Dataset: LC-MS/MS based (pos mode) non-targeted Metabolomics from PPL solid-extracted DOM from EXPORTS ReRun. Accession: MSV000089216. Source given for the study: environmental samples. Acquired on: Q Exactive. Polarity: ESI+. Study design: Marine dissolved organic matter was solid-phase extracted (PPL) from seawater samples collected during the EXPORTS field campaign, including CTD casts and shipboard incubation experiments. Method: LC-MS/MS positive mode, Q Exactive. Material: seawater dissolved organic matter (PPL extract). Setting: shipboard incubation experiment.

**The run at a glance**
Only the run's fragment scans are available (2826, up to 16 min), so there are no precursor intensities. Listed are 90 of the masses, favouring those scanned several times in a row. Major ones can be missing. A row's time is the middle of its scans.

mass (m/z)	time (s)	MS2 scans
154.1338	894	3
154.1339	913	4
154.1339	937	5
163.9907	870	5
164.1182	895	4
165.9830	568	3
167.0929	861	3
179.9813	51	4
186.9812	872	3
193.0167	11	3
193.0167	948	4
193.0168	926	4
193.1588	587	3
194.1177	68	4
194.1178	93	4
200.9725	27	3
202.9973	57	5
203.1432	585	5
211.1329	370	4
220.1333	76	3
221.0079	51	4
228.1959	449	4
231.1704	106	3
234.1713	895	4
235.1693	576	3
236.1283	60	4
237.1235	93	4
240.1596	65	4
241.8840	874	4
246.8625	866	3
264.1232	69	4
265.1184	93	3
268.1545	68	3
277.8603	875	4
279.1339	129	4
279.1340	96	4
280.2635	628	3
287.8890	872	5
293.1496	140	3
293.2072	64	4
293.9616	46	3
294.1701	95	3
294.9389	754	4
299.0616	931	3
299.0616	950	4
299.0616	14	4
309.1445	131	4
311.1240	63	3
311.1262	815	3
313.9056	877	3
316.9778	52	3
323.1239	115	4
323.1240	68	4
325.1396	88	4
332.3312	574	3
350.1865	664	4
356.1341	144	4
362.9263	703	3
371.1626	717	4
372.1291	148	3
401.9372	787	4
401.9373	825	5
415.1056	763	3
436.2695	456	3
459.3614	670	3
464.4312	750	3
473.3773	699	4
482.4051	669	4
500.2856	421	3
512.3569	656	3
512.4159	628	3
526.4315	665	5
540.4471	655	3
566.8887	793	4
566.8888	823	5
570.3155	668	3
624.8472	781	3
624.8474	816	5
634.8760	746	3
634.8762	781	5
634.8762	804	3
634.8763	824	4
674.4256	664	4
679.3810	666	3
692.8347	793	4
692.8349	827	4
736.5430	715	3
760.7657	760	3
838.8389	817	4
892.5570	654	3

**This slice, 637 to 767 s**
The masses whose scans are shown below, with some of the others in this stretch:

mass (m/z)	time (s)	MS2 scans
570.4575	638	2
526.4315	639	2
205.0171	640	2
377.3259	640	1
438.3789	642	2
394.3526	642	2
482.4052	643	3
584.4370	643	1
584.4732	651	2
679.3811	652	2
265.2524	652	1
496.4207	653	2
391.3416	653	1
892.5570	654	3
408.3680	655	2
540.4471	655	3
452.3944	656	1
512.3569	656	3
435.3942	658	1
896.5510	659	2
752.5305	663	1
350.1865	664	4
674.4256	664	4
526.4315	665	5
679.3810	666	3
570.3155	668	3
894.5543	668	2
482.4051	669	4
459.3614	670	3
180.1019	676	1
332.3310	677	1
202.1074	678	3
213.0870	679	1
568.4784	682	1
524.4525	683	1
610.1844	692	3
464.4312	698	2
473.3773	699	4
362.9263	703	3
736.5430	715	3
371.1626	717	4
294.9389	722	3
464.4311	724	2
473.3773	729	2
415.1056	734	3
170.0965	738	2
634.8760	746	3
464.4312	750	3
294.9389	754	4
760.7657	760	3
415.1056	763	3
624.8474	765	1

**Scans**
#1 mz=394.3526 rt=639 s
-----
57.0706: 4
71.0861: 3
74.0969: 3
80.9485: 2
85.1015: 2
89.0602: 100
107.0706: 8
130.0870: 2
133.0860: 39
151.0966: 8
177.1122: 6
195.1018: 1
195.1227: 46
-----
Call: Likely formula C21H44O5 ([M+NH4]+, ion C21H48NO5+).
Annotated peaks:
  m/z 195.1227 C8H19O5+ loss of C13H29N
  m/z 151.0966 C6H15O4+
  m/z 107.0706 C4H11O3+
  m/z 57.0706 C4H9+
Ranked candidates for C21H44O5 [M+NH4]+:
  2-[2-[2-(2-tridecoxyethoxy)ethoxy]ethoxy]ethanol, CCCCCCCCCCCCCOCCOCCOCCOCCO, p=0.13
  2-[2-[2-(2-tridecan-7-yloxyethoxy)ethoxy]ethoxy]ethanol, CCCCCCC(CCCCCC)OCCOCCOCCOCCO, p=0.06
  CCCCCCCCCCCC(C)OCCOCCOCCOCCO (in silico), p=0.04
  something else, p=0.77

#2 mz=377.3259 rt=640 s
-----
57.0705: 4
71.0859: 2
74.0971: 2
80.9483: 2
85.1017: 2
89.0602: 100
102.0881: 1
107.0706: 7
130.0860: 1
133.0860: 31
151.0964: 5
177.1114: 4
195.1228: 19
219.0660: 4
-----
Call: Comes out with scan 1, and together they fit one molecule, C21H44O5, as [M+NH4]+ there and [M+H]+ here. [M+H]+ of C21H44O5; a weak lead is 2-[2-[2-(2-tridecoxyethoxy)ethoxy]ethoxy]ethanol, CCCCCCCCCCCCCOCCOCCOCCOCCO or something close to it.
Annotated peaks:
  m/z 195.1228 C8H19O5+ loss of C13H26
  m/z 151.0964 C6H15O4+
  m/z 107.0706 C4H11O3+

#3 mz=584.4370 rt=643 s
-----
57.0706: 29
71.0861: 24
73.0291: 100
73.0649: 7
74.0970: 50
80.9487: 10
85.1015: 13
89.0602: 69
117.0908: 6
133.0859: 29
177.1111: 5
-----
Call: The ion is C29H62NO10+.
Annotated peaks:
  m/z 133.0859 C6H13O3+
  m/z 117.0908 C6H13O2+
  m/z 89.0602 C4H9O2+
  m/z 85.1015 C6H13+
  m/z 73.0649 C4H9O+
  m/z 73.0291 C3H5O2+
  m/z 71.0861 C5H11+
  m/z 57.0706 C4H9+

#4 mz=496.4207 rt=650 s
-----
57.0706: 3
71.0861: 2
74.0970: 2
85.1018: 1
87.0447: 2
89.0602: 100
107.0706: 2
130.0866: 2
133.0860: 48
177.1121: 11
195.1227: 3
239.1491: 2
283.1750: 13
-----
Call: Likely formula C26H54O7 ([M+NH4]+, ion C26H58NO7+). Likely class: Organooxygen compounds.
Annotated peaks:
  m/z 283.1750 C12H27O7+

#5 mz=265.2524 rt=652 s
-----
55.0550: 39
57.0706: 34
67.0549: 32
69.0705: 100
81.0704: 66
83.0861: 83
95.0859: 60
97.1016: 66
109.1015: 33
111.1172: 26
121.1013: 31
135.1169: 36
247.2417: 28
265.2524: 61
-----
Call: Likely formula C18H34O2 ([M+H-H2O]+, ion C18H33O+). Likely class: Fatty Acyls.
Annotated peaks:
  m/z 265.2524 precursor
  m/z 135.1169 C10H15+ loss of C8H18O
  m/z 121.1013 C9H13+ loss of C9H20O
  m/z 111.1172 C8H15+ loss of C10H18O
  m/z 109.1015 C8H13+ loss of C10H20O
  m/z 97.1016 C7H13+ loss of C11H20O
  m/z 95.0859 C7H11+ loss of C11H22O
  m/z 83.0861 C6H11+ loss of C12H22O
  m/z 81.0704 C6H9+ loss of C12H24O
  m/z 69.0705 C5H9+ loss of C13H24O
  m/z 67.0549 C5H7+ loss of C13H26O
  m/z 57.0706 C4H9+
  m/z 55.0550 C4H7+

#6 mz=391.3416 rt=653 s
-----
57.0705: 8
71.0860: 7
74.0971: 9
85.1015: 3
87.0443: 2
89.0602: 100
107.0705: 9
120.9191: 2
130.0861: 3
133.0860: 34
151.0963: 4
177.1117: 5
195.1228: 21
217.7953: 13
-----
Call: [M+H]+ of C22H46O5; probably 2-[2-[2-(2-tetradecoxyethoxy)ethoxy]ethoxy]ethanol, CCCCCCCCCCCCCCOCCOCCOCCOCCO or a near isomer. Likely class: Organooxygen compounds.
Annotated peaks:
  m/z 195.1228 C8H19O5+ loss of C14H28
  m/z 107.0705 C4H11O3+
  m/z 71.0860 C5H11+
  m/z 57.0705 C4H9+

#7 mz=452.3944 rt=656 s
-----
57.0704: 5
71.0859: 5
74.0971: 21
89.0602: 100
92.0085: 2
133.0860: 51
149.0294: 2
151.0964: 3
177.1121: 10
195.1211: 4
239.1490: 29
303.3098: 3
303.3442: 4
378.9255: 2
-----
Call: The ion is C24H54NO6+. Likely class: Organooxygen compounds.
Annotated peaks:
  m/z 239.1490 C10H23O6+
  m/z 71.0859 C5H11+
  m/z 57.0704 C4H9+

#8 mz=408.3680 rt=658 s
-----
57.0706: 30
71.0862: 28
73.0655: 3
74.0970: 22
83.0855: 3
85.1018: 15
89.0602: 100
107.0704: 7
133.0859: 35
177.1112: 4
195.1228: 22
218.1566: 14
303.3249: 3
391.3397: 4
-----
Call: Elutes with scan 6, and the two masses fit one molecule, C22H46O5, as [M+H]+ there and [M+NH4]+ here. That would make the ion C22H50NO5+.
Annotated peaks:
  m/z 195.1228 C8H19O5+
  m/z 107.0704 C4H11O3+
  m/z 85.1018 C6H13+
  m/z 71.0862 C5H11+
  m/z 57.0706 C4H9+

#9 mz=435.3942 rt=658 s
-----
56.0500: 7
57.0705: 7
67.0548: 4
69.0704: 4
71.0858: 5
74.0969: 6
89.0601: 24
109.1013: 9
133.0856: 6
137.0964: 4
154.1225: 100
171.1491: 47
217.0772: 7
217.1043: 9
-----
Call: The ion is C27H51N2O2+.
Annotated peaks:
  m/z 171.1491 C9H19N2O+
  m/z 154.1225 C9H16NO+
  m/z 109.1013 C8H13+
  m/z 74.0969 C4H12N+
  m/z 71.0858 C5H11+
  m/z 69.0704 C5H9+
  m/z 57.0705 C4H9+
  m/z 56.0500 C3H6N+

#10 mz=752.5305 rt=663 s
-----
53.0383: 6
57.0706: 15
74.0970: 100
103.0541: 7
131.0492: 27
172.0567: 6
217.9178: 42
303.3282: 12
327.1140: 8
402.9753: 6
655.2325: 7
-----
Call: By mass alone: 131.0492 C9H7O+, 103.0541 C8H7+, 74.0970 C4H12N+, 53.0383 C4H5+.

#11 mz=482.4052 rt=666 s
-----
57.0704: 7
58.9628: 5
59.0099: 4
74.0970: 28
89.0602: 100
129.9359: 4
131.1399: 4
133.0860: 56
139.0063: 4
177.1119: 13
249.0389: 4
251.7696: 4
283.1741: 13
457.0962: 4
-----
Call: The ion is C25H56NO7+.
Annotated peaks:
  m/z 57.0704 C4H9+

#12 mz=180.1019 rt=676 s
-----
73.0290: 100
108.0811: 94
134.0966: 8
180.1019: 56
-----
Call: The ion is C10H14NO2+.
Annotated peaks:
  m/z 180.1019 precursor
  m/z 134.0966 C9H12N+ loss of CH2O2
  m/z 108.0811 C7H10N+ loss of C3H4O2
  m/z 73.0290 C3H5O2+ loss of C7H9N
Ranked candidates for C10H13NO2 [M+H]+:
  3-hydroxy-N-(4-methylphenyl)propanamide, Cc1ccc(NC(=O)CCO)cc1, p=0.07
  5-(3-hydroxypropionyl)-2,3-dihydro-1H-pyrrolizine, O=C(CCO)c1ccc2n1CCC2, p=0.03
  something else, p=0.90

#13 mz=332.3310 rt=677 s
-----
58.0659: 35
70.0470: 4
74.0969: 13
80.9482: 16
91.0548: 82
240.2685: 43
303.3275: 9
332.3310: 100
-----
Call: Benzyl-dimethyl-tetradecylammonium, CCCCCCCCCCCCCC[N+](C)(C)Cc1ccccc1 or a close isomer (C23H42N, [M]+). Likely class: Benzene and substituted derivatives.
Annotated peaks:
  m/z 332.3310 precursor
  m/z 240.2685 C16H34N+ loss of C7H8
  m/z 91.0548 C7H7+
  m/z 74.0969 C4H12N+
  m/z 58.0659 C3H8N+
Ranked candidates for C23H42N [M]+:
  Benzyl-dimethyl-tetradecylammonium, CCCCCCCCCCCCCC[N+](C)(C)Cc1ccccc1, p=0.47
  something else, p=0.53

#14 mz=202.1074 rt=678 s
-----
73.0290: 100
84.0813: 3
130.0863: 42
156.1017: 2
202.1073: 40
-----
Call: The ion is C9H16NO4+. Likely class: Carboxylic acids and derivatives.
Annotated peaks:
  m/z 202.1073 precursor
  m/z 130.0863 C6H12NO2+ loss of C3H4O2
  m/z 73.0290 C3H5O2+ loss of C6H11NO2

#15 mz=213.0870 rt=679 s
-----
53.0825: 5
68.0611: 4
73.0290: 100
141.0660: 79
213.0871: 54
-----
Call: Likely formula C9H12N2O4 ([M+H]+, ion C9H13N2O4+).
Annotated peaks:
  m/z 213.0871 precursor
  m/z 141.0660 C6H9N2O2+ loss of C3H4O2
  m/z 73.0290 C3H5O2+ loss of C6H8N2O2

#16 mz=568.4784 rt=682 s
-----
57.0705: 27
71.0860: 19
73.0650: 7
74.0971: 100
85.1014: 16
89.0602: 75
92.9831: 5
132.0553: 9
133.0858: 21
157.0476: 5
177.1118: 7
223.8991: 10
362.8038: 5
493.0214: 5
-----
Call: The ion is C30H66NO8+. Likely class: Organooxygen compounds.
Annotated peaks:
  m/z 85.1014 C6H13+
  m/z 73.0650 C4H9O+
  m/z 71.0860 C5H11+
  m/z 57.0705 C4H9+

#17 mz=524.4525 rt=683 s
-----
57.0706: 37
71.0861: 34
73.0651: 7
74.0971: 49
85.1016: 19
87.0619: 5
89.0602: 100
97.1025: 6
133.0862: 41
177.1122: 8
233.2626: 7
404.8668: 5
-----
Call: The ion is C28H62NO7+.
Annotated peaks:
  m/z 85.1016 C6H13+
  m/z 73.0651 C4H9O+
  m/z 71.0861 C5H11+
  m/z 57.0706 C4H9+

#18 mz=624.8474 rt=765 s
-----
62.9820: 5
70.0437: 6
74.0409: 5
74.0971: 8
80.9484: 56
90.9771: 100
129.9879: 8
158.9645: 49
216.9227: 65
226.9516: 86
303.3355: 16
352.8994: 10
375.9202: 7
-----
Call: Reads as inorganic or metal-containing ion.

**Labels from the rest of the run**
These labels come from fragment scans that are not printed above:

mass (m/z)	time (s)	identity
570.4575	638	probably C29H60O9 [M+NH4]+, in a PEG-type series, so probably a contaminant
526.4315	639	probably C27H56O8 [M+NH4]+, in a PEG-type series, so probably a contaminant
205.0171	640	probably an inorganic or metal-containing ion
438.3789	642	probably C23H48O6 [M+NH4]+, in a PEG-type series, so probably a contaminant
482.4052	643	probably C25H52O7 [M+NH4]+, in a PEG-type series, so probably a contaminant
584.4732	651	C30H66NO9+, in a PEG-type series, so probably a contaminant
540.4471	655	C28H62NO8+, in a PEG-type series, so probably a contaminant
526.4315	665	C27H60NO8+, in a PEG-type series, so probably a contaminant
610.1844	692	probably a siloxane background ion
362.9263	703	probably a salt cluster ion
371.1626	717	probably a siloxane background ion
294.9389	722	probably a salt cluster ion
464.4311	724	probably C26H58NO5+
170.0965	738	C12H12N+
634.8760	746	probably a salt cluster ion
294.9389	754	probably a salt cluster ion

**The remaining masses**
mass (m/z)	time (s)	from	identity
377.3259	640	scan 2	tentatively 2-[2-[2-(2-tridecoxyethoxy)ethoxy]ethoxy]ethanol or an isomer, C21H44O5 [M+H]+, usually a lab contaminant
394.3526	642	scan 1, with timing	probably [M+NH4]+ of the molecule that gives 377.3259 (C21H44O5), usually a lab contaminant
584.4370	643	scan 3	C29H62NO10+
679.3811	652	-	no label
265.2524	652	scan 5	probably C18H34O2 [M+H-H2O]+
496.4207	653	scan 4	probably C26H54O7 [M+NH4]+, in a PEG-type series, so probably a contaminant
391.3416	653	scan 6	likely 2-[2-[2-(2-tetradecoxyethoxy)ethoxy]ethoxy]ethanol or an isomer, C22H46O5 [M+H]+, usually a lab contaminant
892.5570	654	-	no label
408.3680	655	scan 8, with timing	probably [M+NH4]+ of the molecule that gives 391.3416 (C22H46O5), usually a lab contaminant
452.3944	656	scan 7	C24H54NO6+, in a PEG-type series, so probably a contaminant
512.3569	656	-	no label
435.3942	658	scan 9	C27H51N2O2+
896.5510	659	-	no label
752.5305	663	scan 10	no label
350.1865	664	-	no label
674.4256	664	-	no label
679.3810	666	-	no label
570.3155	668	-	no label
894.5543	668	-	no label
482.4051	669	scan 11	C25H56NO7+, in a PEG-type series, so probably a contaminant
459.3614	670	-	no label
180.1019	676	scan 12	C10H14NO2+
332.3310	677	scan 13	Benzyl-dimethyl-tetradecylammonium or an isomer, C23H42N [M]+, usually a lab contaminant
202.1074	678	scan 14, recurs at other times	C9H16NO4+ (perhaps background, or a peak's tail)
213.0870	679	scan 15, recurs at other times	probably C9H12N2O4 [M+H]+ (perhaps background, or a peak's tail)
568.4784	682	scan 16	C30H66NO8+
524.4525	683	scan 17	C28H62NO7+
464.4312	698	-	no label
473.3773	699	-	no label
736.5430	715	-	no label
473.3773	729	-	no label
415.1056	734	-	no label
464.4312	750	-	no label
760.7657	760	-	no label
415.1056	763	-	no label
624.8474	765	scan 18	probably an inorganic or metal-containing ion

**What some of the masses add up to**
- At 640 s, 2 masses probably come from one molecule, tentatively 2-[2-[2-(2-tridecoxyethoxy)ethoxy]ethoxy]ethanol or an isomer (C21H44O5), usually a lab contaminant: 377.3259 [M+H]+ and 394.3526 [M+NH4]+.
- At 653 s, 2 masses probably come from one molecule, likely 2-[2-[2-(2-tetradecoxyethoxy)ethoxy]ethoxy]ethanol or an isomer (C22H46O5), usually a lab contaminant: 391.3416 [M+H]+ and 408.3680 [M+NH4]+.